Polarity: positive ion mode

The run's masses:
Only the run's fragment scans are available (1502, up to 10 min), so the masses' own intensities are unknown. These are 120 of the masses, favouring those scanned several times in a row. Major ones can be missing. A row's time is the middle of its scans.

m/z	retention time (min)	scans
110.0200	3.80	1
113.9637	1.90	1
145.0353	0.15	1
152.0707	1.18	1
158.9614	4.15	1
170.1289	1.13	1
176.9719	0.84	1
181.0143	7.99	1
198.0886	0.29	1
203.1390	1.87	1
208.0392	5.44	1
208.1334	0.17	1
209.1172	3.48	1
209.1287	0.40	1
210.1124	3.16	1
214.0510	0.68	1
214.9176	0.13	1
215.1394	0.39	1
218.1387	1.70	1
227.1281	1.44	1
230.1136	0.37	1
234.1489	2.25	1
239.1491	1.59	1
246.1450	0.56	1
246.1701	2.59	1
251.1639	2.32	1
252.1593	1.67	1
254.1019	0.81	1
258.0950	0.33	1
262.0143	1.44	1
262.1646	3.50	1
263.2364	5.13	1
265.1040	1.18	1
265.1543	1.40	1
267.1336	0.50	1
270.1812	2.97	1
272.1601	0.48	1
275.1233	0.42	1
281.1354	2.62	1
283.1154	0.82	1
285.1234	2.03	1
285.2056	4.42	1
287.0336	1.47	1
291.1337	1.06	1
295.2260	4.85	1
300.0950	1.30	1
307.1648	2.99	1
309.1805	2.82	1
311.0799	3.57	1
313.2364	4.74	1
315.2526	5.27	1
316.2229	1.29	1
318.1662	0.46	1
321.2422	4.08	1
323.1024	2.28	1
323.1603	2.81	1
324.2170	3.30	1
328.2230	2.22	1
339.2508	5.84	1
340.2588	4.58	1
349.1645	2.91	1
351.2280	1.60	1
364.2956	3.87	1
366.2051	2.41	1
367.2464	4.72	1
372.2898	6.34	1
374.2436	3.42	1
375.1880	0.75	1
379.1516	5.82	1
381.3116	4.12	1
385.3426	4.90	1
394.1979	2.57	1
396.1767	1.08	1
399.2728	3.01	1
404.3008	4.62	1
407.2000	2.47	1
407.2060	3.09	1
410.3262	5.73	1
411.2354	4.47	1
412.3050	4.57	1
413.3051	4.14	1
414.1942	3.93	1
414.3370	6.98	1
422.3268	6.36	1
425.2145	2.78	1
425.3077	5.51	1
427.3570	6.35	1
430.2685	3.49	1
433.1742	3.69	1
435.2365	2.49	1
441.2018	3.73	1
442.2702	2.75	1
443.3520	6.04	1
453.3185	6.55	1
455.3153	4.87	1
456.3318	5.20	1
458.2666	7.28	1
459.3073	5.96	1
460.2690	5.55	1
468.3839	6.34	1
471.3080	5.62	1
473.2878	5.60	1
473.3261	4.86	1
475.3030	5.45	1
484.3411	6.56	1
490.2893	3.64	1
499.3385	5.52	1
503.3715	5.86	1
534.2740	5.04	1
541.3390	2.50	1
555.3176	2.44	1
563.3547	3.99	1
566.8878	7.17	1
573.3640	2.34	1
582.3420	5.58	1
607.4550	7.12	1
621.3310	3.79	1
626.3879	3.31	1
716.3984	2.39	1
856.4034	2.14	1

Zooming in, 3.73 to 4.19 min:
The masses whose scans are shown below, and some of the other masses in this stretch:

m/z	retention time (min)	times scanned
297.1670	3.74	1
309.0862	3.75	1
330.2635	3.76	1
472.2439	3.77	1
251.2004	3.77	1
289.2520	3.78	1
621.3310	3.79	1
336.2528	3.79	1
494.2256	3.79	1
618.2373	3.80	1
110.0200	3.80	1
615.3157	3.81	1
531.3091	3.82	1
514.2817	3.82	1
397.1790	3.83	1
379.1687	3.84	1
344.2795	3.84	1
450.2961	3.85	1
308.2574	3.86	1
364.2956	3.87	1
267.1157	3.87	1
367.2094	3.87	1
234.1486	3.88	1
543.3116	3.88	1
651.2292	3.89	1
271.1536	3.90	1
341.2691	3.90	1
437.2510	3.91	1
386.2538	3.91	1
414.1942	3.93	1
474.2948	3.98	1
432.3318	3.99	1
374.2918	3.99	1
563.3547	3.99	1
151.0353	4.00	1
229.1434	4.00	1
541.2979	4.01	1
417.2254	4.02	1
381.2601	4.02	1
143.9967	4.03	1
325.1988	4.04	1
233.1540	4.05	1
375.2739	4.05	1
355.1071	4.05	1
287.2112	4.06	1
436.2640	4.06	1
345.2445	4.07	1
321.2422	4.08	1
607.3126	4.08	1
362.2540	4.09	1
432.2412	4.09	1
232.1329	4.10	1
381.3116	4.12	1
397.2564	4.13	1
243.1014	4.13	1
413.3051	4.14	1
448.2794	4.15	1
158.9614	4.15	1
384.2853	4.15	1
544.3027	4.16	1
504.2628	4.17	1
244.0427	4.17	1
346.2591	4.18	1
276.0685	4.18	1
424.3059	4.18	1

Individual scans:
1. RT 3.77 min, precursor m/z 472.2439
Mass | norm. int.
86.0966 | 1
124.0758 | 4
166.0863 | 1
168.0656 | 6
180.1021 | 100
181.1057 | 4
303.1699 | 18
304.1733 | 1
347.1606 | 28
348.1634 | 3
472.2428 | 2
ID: Best ion formula, uncertain: C25H34N3O6+. Another ion of the same compound would help confirm this. (p = 0.74).
Fragment ions: m/z 124.0758 C7H10NO+; m/z 168.0656 C8H10NO3+; m/z 180.1021 C10H14NO2+; m/z 303.1699 C17H23N2O3+ (loss of C8H11NO3); m/z 347.1606 C18H23N2O5+ (loss of C7H11NO); m/z 472.2428 precursor

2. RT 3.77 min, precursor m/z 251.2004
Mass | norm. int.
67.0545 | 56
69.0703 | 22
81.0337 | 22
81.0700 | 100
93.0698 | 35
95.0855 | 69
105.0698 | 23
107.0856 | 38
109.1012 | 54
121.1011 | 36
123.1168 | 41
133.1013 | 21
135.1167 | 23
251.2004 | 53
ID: Composition C16H27O2+; not identified further. (p = 1.00).
Fragment ions: m/z 67.0545 C5H7+ (loss of C11H20O2); m/z 69.0703 C5H9+ (loss of C11H18O2); m/z 81.0337 C5H5O+ (loss of C11H22O); m/z 81.0700 C6H9+ (loss of C10H18O2); m/z 93.0698 C7H9+ (loss of C9H18O2); m/z 95.0855 C7H11+ (loss of C9H16O2); m/z 105.0698 C8H9+ (loss of C8H18O2); m/z 107.0856 C8H11+ (loss of C8H16O2); m/z 109.1012 C8H13+ (loss of C8H14O2); m/z 121.1011 C9H13+ (loss of C7H14O2); m/z 123.1168 C9H15+ (loss of C7H12O2); m/z 133.1013 C10H13+ (loss of C6H14O2); m/z 135.1167 C10H15+ (loss of C6H12O2); m/z 251.2004 precursor

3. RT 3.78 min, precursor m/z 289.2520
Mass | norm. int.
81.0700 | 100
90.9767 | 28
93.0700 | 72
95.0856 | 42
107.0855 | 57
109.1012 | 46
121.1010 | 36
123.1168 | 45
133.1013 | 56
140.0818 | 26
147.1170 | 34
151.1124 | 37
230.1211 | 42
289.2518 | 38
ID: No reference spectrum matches. No confident formula. By mass alone: 151.1124 C10H15O+, 147.1170 C11H15+, 133.1013 C10H13+, 123.1168 C9H15+, 121.1010 C9H13+, 109.1012 C8H13+, 107.0855 C8H11+, 95.0856 C7H11+, 93.0700 C7H9+, 81.0700 C6H9+.

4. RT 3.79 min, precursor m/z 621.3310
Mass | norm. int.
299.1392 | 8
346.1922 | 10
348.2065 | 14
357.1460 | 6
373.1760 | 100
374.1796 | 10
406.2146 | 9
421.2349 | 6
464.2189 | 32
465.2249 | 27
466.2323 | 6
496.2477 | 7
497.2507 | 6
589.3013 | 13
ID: Best ion formula, uncertain: C34H45N4O7+. (p = 0.74).
Fragment ions: m/z 299.1392 C17H19N2O3+; m/z 346.1922 C22H24N3O+; m/z 348.2065 C22H26N3O+; m/z 357.1460 C19H21N2O5+; m/z 373.1760 C20H25N2O5+; m/z 421.2349 C22H33N2O6+; m/z 464.2189 C26H30N3O5+ (loss of C8H15NO2); m/z 465.2249 C26H31N3O5+•; m/z 466.2323 C26H32N3O5+ (loss of C8H13NO2); m/z 496.2477 C32H34NO4+; m/z 589.3013 C33H41N4O6+ (loss of CH4O)

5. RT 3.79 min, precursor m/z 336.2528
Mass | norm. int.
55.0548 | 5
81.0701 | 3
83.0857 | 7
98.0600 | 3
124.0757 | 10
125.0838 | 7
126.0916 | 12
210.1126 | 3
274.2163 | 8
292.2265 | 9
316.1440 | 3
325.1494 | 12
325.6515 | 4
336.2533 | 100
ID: Ion C20H34NO3+, likely [M+H]+ of C20H33NO3; structure open. (p = 0.80).
Fragment ions: m/z 55.0548 C4H7+; m/z 81.0701 C6H9+; m/z 83.0857 C6H11+; m/z 98.0600 C5H8NO+; m/z 124.0757 C7H10NO+; m/z 126.0916 C7H12NO+; m/z 210.1126 C11H16NO3+ (loss of C9H18); m/z 274.2163 C18H28NO+ (loss of C2H6O2); m/z 292.2265 C18H30NO2+ (loss of C2H4O); m/z 336.2533 precursor

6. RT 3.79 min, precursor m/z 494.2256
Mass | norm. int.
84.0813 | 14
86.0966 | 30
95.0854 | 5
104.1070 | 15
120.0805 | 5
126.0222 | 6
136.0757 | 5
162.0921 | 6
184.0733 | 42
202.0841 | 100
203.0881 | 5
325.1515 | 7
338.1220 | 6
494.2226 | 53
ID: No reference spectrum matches. No confident formula. By mass alone: 120.0805 C8H10N+, 104.1070 C5H14NO+, 95.0854 C7H11+, 86.0966 C5H12N+, 84.0813 C5H10N+.

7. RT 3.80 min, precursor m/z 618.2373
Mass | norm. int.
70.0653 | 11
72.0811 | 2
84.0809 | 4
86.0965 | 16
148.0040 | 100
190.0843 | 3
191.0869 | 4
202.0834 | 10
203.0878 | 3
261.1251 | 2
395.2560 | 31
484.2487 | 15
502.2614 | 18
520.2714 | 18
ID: Tentatively 3-Sulfocholyltaurine, CC(CCC(=O)NCCS(=O)(=O)O)C1CCC2C3C(O)CC4CC(OS(=O)(=O)O)CCC4(C)C3CC(O)C12C or a related isomer (C26H45NO10S2, [M+Na]+). (p = 0.51).
Chance of each structure for C26H45NO10S2 [M+Na]+: 3-Sulfocholyltaurine, CC(CCC(=O)NCCS(=O)(=O)O)C1CCC2C3C(O)CC4CC(OS(=O)(=O)O)CCC4(C)C3CC(O)C12C: 13%; CC(CCC(=O)NCCS(=O)(=O)O)C1CCC2C3C(OS(=O)(=O)O)CC4CC(O)CCC4(C)C3CC(O)C12C: 9%; CC(CCC(=O)NCCS(=O)(=O)O)C1CCC2C3C(OS(=O)(=O)O)C(O)C4CC(O)CCC4(C)C3CCC12C: 7%; other: 71%
Fragment ions: m/z 70.0653 C4H8N+; m/z 86.0965 C5H12N+; m/z 202.0834 C10H13NNaO2+; m/z 520.2714 C26H43NNaO6S+ (loss of H2O4S)

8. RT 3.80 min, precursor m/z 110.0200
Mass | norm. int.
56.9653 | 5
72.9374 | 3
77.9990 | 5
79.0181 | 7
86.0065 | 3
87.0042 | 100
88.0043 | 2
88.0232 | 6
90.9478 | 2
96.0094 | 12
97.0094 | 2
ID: Reads as inorganic or metal-containing ion. This scan alone may not settle the call. (p = 0.90)

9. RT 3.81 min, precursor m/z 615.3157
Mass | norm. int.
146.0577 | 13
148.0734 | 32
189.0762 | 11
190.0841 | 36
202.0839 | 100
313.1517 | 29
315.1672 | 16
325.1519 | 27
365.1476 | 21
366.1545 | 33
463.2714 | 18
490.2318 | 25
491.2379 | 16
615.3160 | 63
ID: [M+Na]+ of C33H44N4O6; best candidate, uncertain: Urobilinogen, CCC1=C(C)C(Cc2[nH]c(Cc3[nH]c(CC4NC(=O)C(C)=C4CC)c(C)c3CCC(=O)O)c(CCC(=O)O)c2C)NC1=O. (p = 0.63).
Chance of each structure for C33H44N4O6 [M+Na]+: Urobilinogen, CCC1=C(C)C(Cc2[nH]c(Cc3[nH]c(CC4NC(=O)C(C)=C4CC)c(C)c3CCC(=O)O)c(CCC(=O)O)c2C)NC1=O: 63%; CCC1=C(C)C(Cc2[nH]c(Cc3[nH]c(CC4NC(=O)C(CC)=C4C)c(C)c3CCC(=O)O)c(CCC(=O)O)c2C)NC1=O: 4%; other: 33%
Fragment ions: m/z 146.0577 C7H9NNaO+; m/z 148.0734 C7H11NNaO+; m/z 190.0841 C9H13NNaO2+; m/z 202.0839 C10H13NNaO2+; m/z 491.2379 C26H34N3NaO5+•; m/z 615.3160 precursor

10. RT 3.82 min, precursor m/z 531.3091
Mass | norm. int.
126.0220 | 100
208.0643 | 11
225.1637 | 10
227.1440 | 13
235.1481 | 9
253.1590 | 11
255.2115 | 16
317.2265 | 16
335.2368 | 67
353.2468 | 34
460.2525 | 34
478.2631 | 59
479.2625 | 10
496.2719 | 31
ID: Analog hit: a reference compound | CC(CCC(=O)O)C1CCC2C3C(O)CC4CC(NCCS(=O)(=O)O)CCC4(C)C3CC(O)C12C | [M+NH4]+ | delta -2.0157 | -H2. Likely C26H43NO7S, observed as [M+NH4]+. The link is tentative.
Fragment ions: m/z 126.0220 C2H8NO3S+; m/z 225.1637 C17H21+; m/z 227.1440 C16H19O+; m/z 460.2525 C26H38NO4S+; m/z 478.2631 C26H40NO5S+ (loss of 2 H2O + NH3); m/z 496.2719 C26H42NO6S+ (loss of H2O + NH3)

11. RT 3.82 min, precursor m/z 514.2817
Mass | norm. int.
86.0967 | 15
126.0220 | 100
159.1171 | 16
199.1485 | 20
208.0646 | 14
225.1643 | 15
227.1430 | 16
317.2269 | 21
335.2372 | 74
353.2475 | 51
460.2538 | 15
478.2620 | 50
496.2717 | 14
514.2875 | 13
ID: Comes out with scan 10, and the two masses fit one molecule, C26H43NO7S, as [M+NH4]+ there and [M+H]+ here. [M+H]+ of C26H43NO7S; best candidate, uncertain: 7-oxo-taurodeoxycholate, CC(CCC(=O)NCCS(=O)(=O)O)C1CCC2C3C(=O)CC4CC(O)CCC4(C)C3CC(O)C12C. (p = 0.52).
Chance of each structure for C26H43NO7S [M+H]+: 7-oxo-taurodeoxycholate, CC(CCC(=O)NCCS(=O)(=O)O)C1CCC2C3C(=O)CC4CC(O)CCC4(C)C3CC(O)C12C: 52%; other: 48%
Fragment ions: m/z 86.0967 C5H12N+; m/z 126.0220 C2H8NO3S+; m/z 159.1171 C12H15+; m/z 199.1485 C15H19+; m/z 208.0646 C7H14NO4S+; m/z 225.1643 C17H21+; m/z 227.1430 C16H19O+; m/z 317.2269 C24H29+; m/z 335.2372 C24H31O+; m/z 353.2475 C24H33O2+; m/z 460.2538 C26H38NO4S+ (loss of 3 H2O); m/z 478.2620 C26H40NO5S+ (loss of 2 H2O); m/z 496.2717 C26H42NO6S+ (loss of H2O); m/z 514.2875 precursor

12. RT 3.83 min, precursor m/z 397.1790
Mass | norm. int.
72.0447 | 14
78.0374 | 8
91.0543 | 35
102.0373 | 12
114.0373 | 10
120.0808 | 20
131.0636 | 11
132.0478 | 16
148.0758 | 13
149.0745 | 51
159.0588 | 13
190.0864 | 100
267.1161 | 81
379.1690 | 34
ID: Ion C19H29N2O5S+, likely [M+H]+ of C19H28N2O5S; structure open. (p = 0.98).
Chance of each structure for C19H28N2O5S [M+H]+: CC(C)(CO)C(O)C(=O)NCCC(=O)NCCSC(=O)Cc1ccccc1 (in silico): 24%; other: 76%
Fragment ions: m/z 72.0447 C3H6NO+; m/z 78.0374 C2H8NS+; m/z 91.0543 C7H7+; m/z 102.0373 C4H8NS+; m/z 114.0373 C5H8NS+; m/z 120.0808 C8H10N+; m/z 131.0636 C5H11N2S+; m/z 132.0478 C5H10NOS+; m/z 148.0758 C9H10NO+; m/z 149.0745 C5H13N2OS+; m/z 159.0588 C6H11N2OS+; m/z 190.0864 C11H12NO2+; m/z 267.1161 C13H19N2O2S+ (loss of C6H10O3); m/z 379.1690 C19H27N2O4S+ (loss of H2O)

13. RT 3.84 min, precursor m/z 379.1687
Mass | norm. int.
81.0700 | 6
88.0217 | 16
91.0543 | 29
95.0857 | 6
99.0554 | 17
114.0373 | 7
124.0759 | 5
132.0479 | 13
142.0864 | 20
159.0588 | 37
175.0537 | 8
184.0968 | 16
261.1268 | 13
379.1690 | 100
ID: Comes out with scan 12, and together they fit one molecule, C19H28N2O5S, as [M+H]+ there and [M+H-H2O]+ here. So this ion is probably C19H27N2O4S+.
Chance of each structure for C19H28N2O5S [M+H-H2O]+: CC(C)(CO)C(O)C(=O)NCCC(=O)NCCSC(=O)Cc1ccccc1 (in silico): 13%; other: 87%
Fragment ions: m/z 81.0700 C6H9+; m/z 88.0217 C3H6NS+; m/z 91.0543 C7H7+; m/z 95.0857 C7H11+; m/z 99.0554 C4H7N2O+; m/z 114.0373 C5H8NS+; m/z 124.0759 C7H10NO+; m/z 132.0479 C5H10NOS+; m/z 142.0864 C7H12NO2+; m/z 159.0588 C6H11N2OS+; m/z 184.0968 C9H14NO3+ (loss of C10H13NOS); m/z 261.1268 C11H21N2O3S+ (loss of C8H6O); m/z 379.1690 precursor

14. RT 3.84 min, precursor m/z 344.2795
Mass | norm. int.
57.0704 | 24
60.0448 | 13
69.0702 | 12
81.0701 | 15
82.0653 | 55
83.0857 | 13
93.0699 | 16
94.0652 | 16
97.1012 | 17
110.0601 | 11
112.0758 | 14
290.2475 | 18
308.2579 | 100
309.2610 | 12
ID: Composition C19H38NO4+; not identified further. (p = 0.99).
Fragment ions: m/z 57.0704 C4H9+; m/z 60.0448 C2H6NO+; m/z 69.0702 C5H9+; m/z 81.0701 C6H9+; m/z 82.0653 C5H8N+; m/z 83.0857 C6H11+; m/z 93.0699 C7H9+; m/z 94.0652 C6H8N+; m/z 97.1012 C7H13+; m/z 110.0601 C6H8NO+; m/z 112.0758 C6H10NO+; m/z 290.2475 C19H32NO+ (loss of 3 H2O); m/z 308.2579 C19H34NO2+ (loss of 2 H2O)

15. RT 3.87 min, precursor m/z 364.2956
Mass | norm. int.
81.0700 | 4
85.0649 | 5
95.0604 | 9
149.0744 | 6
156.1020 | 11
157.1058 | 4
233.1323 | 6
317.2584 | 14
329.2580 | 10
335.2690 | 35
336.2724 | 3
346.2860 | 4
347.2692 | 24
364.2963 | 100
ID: Composition C21H38N3O2+; not identified further. (p = 0.99).
Fragment ions: m/z 81.0700 C6H9+; m/z 85.0649 C5H9O+; m/z 95.0604 C5H7N2+; m/z 156.1020 C8H14NO2+; m/z 317.2584 C20H33N2O+ (loss of CH5NO); m/z 329.2580 C21H33N2O+ (loss of H2O + NH3); m/z 335.2690 C20H35N2O2+ (loss of CH3N); m/z 346.2860 C21H36N3O+ (loss of H2O); m/z 347.2692 C21H35N2O2+ (loss of NH3); m/z 364.2963 precursor

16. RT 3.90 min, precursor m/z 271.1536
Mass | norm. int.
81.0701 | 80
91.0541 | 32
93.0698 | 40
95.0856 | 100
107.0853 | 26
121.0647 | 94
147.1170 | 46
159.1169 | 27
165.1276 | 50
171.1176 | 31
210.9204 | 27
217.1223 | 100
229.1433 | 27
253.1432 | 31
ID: Ion C14H23O5+, likely [M+H]+ of C14H22O5; structure open. (p = 0.91).
Fragment ions: m/z 81.0701 C6H9+ (loss of C8H14O5); m/z 91.0541 C7H7+ (loss of C7H16O5); m/z 93.0698 C7H9+ (loss of C7H14O5); m/z 95.0856 C7H11+ (loss of C7H12O5); m/z 107.0853 C8H11+ (loss of C6H12O5); m/z 121.0647 C8H9O+ (loss of C6H14O4); m/z 147.1170 C11H15+ (loss of C3H8O5); m/z 159.1169 C12H15+; m/z 165.1276 C11H17O+ (loss of C3H6O4); m/z 171.1176 C13H15+; m/z 217.1223 C14H17O2+ (loss of 3 H2O); m/z 229.1433 C12H21O4+ (loss of C2H2O); m/z 253.1432 C14H21O4+ (loss of H2O)

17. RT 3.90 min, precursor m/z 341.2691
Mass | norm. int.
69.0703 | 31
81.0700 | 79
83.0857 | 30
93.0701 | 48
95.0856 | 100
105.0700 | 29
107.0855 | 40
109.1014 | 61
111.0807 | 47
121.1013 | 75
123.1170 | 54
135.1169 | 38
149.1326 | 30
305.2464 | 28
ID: Ion C20H37O4+, likely [M+H]+ of C20H36O4; structure open. (p = 0.82).
Fragment ions: m/z 69.0703 C5H9+; m/z 81.0700 C6H9+; m/z 83.0857 C6H11+; m/z 93.0701 C7H9+; m/z 95.0856 C7H11+; m/z 105.0700 C8H9+; m/z 107.0855 C8H11+; m/z 109.1014 C8H13+; m/z 111.0807 C7H11O+; m/z 121.1013 C9H13+; m/z 123.1170 C9H15+; m/z 135.1169 C10H15+; m/z 149.1326 C11H17+ (loss of C9H20O4); m/z 305.2464 C20H33O2+ (loss of 2 H2O)

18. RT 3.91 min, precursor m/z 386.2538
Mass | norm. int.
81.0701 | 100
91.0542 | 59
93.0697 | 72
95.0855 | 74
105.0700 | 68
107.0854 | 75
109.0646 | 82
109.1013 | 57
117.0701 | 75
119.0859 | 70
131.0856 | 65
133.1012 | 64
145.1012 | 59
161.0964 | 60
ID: Composition C20H36NO6+; not identified further. (p = 0.99).
Fragment ions: m/z 81.0701 C6H9+; m/z 91.0542 C7H7+; m/z 93.0697 C7H9+; m/z 95.0855 C7H11+; m/z 105.0700 C8H9+; m/z 107.0854 C8H11+; m/z 109.0646 C7H9O+; m/z 109.1013 C8H13+; m/z 117.0701 C9H9+; m/z 119.0859 C9H11+; m/z 131.0856 C10H11+; m/z 133.1012 C10H13+; m/z 145.1012 C11H13+; m/z 161.0964 C11H13O+

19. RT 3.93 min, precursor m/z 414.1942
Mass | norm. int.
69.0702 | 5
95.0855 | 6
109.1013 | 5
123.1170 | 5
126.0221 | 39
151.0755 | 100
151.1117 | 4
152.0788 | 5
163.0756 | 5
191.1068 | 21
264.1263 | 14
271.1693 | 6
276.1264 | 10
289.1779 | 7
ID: Ion C20H32NO6S+, likely [M+H]+ of C20H31NO6S; structure open. (p = 0.98).
Chance of each structure for C20H31NO6S [M+H]+: Cc1c(O)cc2c(c1C)OC(C)(CCCC(C)C(=O)NCCS(=O)(=O)O)CC2 (in silico): 21%; other: 79%
Fragment ions: m/z 69.0702 C5H9+; m/z 95.0855 C7H11+; m/z 109.1013 C8H13+; m/z 123.1170 C9H15+; m/z 126.0221 C2H8NO3S+; m/z 151.0755 C9H11O2+; m/z 151.1117 C10H15O+; m/z 163.0756 C10H11O2+; m/z 191.1068 C12H15O2+; m/z 264.1263 C11H22NO4S+ (loss of C9H10O2); m/z 271.1693 C18H23O2+; m/z 276.1264 C12H22NO4S+ (loss of C8H10O2)

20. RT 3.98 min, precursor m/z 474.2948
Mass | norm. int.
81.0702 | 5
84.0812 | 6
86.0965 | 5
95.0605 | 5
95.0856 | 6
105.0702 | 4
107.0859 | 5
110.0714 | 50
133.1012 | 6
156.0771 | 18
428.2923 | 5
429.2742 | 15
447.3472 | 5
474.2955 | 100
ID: Composition C26H40N3O5+; not identified further. (p = 0.97).
Fragment ions: m/z 81.0702 C6H9+; m/z 84.0812 C5H10N+; m/z 86.0965 C5H12N+; m/z 95.0605 C5H7N2+; m/z 95.0856 C7H11+; m/z 105.0702 C8H9+; m/z 107.0859 C8H11+; m/z 110.0714 C5H8N3+; m/z 133.1012 C10H13+; m/z 156.0771 C6H10N3O2+; m/z 428.2923 C25H38N3O3+ (loss of CH2O2); m/z 429.2742 C25H37N2O4+ (loss of CH3NO); m/z 474.2955 precursor

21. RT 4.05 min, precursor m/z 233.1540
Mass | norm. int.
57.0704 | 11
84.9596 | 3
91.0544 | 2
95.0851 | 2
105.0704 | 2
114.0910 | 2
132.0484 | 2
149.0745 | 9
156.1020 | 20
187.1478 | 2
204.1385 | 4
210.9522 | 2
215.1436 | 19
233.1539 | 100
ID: Best ion formula, uncertain: C15H21O2+.

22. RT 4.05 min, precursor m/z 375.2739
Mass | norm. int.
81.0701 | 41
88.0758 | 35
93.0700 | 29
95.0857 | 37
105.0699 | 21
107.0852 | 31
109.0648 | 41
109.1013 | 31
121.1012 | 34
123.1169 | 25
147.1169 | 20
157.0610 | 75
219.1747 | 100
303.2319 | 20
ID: Best ion formula, uncertain: C20H39O6+. Another ion of the same compound would help confirm this. (p = 0.75).
Fragment ions: m/z 81.0701 C6H9+; m/z 93.0700 C7H9+; m/z 95.0857 C7H11+; m/z 105.0699 C8H9+; m/z 107.0852 C8H11+; m/z 109.0648 C7H9O+; m/z 109.1013 C8H13+; m/z 121.1012 C9H13+; m/z 123.1169 C9H15+; m/z 147.1169 C11H15+; m/z 303.2319 C20H31O2+

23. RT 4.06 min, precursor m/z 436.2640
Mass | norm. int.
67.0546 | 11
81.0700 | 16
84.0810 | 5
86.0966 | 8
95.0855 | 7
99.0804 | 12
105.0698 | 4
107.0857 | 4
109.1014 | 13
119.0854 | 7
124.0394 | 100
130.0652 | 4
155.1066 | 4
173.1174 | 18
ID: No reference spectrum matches. No confident formula. By mass alone: 124.0394 C6H6NO2+, 119.0854 C9H11+, 109.1014 C8H13+, 95.0855 C7H11+, 86.0966 C5H12N+, 81.0700 C6H9+, 67.0546 C5H7+.

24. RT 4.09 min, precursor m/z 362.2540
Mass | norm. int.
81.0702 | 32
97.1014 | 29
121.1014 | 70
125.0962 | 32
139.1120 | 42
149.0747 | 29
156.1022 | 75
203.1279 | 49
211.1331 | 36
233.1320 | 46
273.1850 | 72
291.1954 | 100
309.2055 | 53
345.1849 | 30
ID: Composition C18H36NO6+; not identified further. (p = 1.00).
Fragment ions: m/z 81.0702 C6H9+; m/z 97.1014 C7H13+; m/z 121.1014 C9H13+; m/z 125.0962 C8H13O+; m/z 139.1120 C9H15O+; m/z 156.1022 C8H14NO2+; m/z 203.1279 C10H19O4+ (loss of C8H17NO2); m/z 273.1850 C18H25O2+; m/z 291.1954 C18H27O3+; m/z 309.2055 C18H29O4+ (loss of 2 H2O + NH3)

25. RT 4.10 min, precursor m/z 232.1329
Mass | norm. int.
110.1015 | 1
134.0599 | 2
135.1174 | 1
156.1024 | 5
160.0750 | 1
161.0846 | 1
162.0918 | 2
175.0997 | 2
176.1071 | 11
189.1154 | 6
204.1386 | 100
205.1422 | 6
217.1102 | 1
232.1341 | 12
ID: Composition C14H18NO2+; not identified further. (p = 1.00).
Fragment ions: m/z 156.1024 C8H14NO2+ (loss of C6H4); m/z 176.1071 C11H14NO+ (loss of C3H4O); m/z 204.1386 C13H18NO+ (loss of CO); m/z 232.1341 precursor

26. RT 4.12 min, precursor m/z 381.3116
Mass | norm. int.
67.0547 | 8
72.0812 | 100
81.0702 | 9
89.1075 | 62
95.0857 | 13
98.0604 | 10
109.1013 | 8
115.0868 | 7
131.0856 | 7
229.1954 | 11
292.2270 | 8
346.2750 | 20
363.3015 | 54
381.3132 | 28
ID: Ion C22H41N2O3+, likely [M+H]+ of C22H40N2O3; structure open. (p = 0.82).
Chance of each structure for C22H40N2O3 [M+H]+: CCCCCC(O)C=CC1CCC(=O)C1CCCCC(=O)NCCCCN (in silico): 11%; other: 89%
Fragment ions: m/z 67.0547 C5H7+; m/z 72.0812 C4H10N+; m/z 81.0702 C6H9+; m/z 89.1075 C4H13N2+; m/z 95.0857 C7H11+; m/z 98.0604 C5H8NO+; m/z 109.1013 C8H13+; m/z 115.0868 C5H11N2O+; m/z 131.0856 C10H11+; m/z 292.2270 C18H30NO2+ (loss of C4H11NO); m/z 346.2750 C22H36NO2+ (loss of H2O + NH3); m/z 363.3015 C22H39N2O2+ (loss of H2O); m/z 381.3132 precursor

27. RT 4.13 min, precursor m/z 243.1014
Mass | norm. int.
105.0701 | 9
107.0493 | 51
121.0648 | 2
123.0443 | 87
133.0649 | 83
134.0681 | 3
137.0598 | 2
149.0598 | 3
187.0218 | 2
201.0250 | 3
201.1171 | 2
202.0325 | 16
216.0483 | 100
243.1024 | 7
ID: Composition C15H15O3+; not identified further. (p = 1.00). Likely class: Isoflavonoids.
Fragment ions: m/z 105.0701 C8H9+ (loss of C7H6O3); m/z 107.0493 C7H7O+ (loss of C8H8O2); m/z 123.0443 C7H7O2+ (loss of C8H8O); m/z 133.0649 C9H9O+ (loss of C6H6O2); m/z 243.1024 precursor

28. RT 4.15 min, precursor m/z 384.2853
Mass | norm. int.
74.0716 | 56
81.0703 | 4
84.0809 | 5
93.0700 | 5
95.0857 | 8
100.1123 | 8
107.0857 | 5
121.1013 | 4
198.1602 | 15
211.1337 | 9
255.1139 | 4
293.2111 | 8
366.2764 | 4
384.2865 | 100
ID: Best ion formula, uncertain: C20H38N3O4+. (p = 0.50).
Fragment ions: m/z 81.0703 C6H9+; m/z 84.0809 C5H10N+; m/z 93.0700 C7H9+; m/z 95.0857 C7H11+; m/z 100.1123 C6H14N+; m/z 107.0857 C8H11+; m/z 121.1013 C9H13+; m/z 198.1602 C10H20N3O+ (loss of C10H18O3); m/z 211.1337 C12H19O3+ (loss of C8H19N3O); m/z 293.2111 C18H29O3+ (loss of C2H9N3O); m/z 366.2764 C20H36N3O3+ (loss of H2O); m/z 384.2865 precursor

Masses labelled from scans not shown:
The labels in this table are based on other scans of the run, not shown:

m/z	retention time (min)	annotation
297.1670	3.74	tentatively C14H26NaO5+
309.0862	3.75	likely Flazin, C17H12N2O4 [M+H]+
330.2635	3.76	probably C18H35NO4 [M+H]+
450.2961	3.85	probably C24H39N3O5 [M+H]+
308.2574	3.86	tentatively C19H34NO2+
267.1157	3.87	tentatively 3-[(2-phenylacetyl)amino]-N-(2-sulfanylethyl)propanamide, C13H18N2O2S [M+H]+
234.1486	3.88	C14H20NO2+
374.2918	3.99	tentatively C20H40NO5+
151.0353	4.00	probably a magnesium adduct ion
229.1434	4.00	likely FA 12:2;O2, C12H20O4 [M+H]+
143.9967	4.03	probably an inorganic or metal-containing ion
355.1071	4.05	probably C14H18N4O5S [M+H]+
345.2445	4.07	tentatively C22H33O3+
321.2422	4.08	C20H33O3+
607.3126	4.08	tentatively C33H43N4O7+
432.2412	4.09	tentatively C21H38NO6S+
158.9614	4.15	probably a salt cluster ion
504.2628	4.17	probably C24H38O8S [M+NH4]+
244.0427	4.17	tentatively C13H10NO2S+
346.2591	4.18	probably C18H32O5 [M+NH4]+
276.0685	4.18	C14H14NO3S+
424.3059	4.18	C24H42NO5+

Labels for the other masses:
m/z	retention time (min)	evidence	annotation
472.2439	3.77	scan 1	tentatively C25H34N3O6+
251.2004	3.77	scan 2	C16H27O2+
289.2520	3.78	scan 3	unknown
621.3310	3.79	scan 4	tentatively C34H45N4O7+
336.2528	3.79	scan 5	probably C20H33NO3 [M+H]+
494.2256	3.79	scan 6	unknown
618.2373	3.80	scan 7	tentatively 3-Sulfocholyltaurine or an isomer, C26H45NO10S2 [M+Na]+
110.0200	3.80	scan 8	probably an inorganic or metal-containing ion
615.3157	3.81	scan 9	tentatively Urobilinogen, C33H44N4O6 [M+Na]+
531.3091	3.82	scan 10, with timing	probably [M+NH4]+ of the molecule that gives 514.2817 (tentatively 7-oxo-taurodeoxycholate)
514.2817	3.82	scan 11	tentatively 7-oxo-taurodeoxycholate, C26H43NO7S [M+H]+
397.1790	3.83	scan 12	probably C19H28N2O5S [M+H]+
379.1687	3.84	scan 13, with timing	probably [M+H-H2O]+ of the molecule that gives 397.1790 (C19H28N2O5S)
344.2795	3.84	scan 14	C19H38NO4+
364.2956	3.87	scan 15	C21H38N3O2+
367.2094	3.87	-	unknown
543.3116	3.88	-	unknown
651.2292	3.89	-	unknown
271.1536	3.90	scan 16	probably C14H22O5 [M+H]+
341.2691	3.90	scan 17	probably C20H36O4 [M+H]+
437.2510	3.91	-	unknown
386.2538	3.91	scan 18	C20H36NO6+
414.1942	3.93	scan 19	probably C20H31NO6S [M+H]+
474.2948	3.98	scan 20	C26H40N3O5+
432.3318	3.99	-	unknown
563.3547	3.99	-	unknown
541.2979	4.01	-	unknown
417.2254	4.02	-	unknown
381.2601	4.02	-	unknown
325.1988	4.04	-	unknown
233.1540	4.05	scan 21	tentatively C15H21O2+
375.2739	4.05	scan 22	tentatively C20H39O6+
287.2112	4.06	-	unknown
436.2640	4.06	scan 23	unknown
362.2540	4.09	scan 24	C18H36NO6+
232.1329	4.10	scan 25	C14H18NO2+
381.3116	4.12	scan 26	probably C22H40N2O3 [M+H]+
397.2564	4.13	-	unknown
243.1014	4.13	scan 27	C15H15O3+
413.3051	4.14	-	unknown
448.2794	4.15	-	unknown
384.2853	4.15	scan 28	tentatively C20H38N3O4+
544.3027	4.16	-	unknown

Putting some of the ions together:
- At 3.82 min, 2 masses probably come from one molecule, tentatively 7-oxo-taurodeoxycholate (C26H43NO7S): 514.2817 [M+H]+ and 531.3091 [M+NH4]+.
- At 3.83 min, 2 masses probably come from one molecule, C19H28N2O5S: 397.1790 [M+H]+ and 379.1687 [M+H-H2O]+.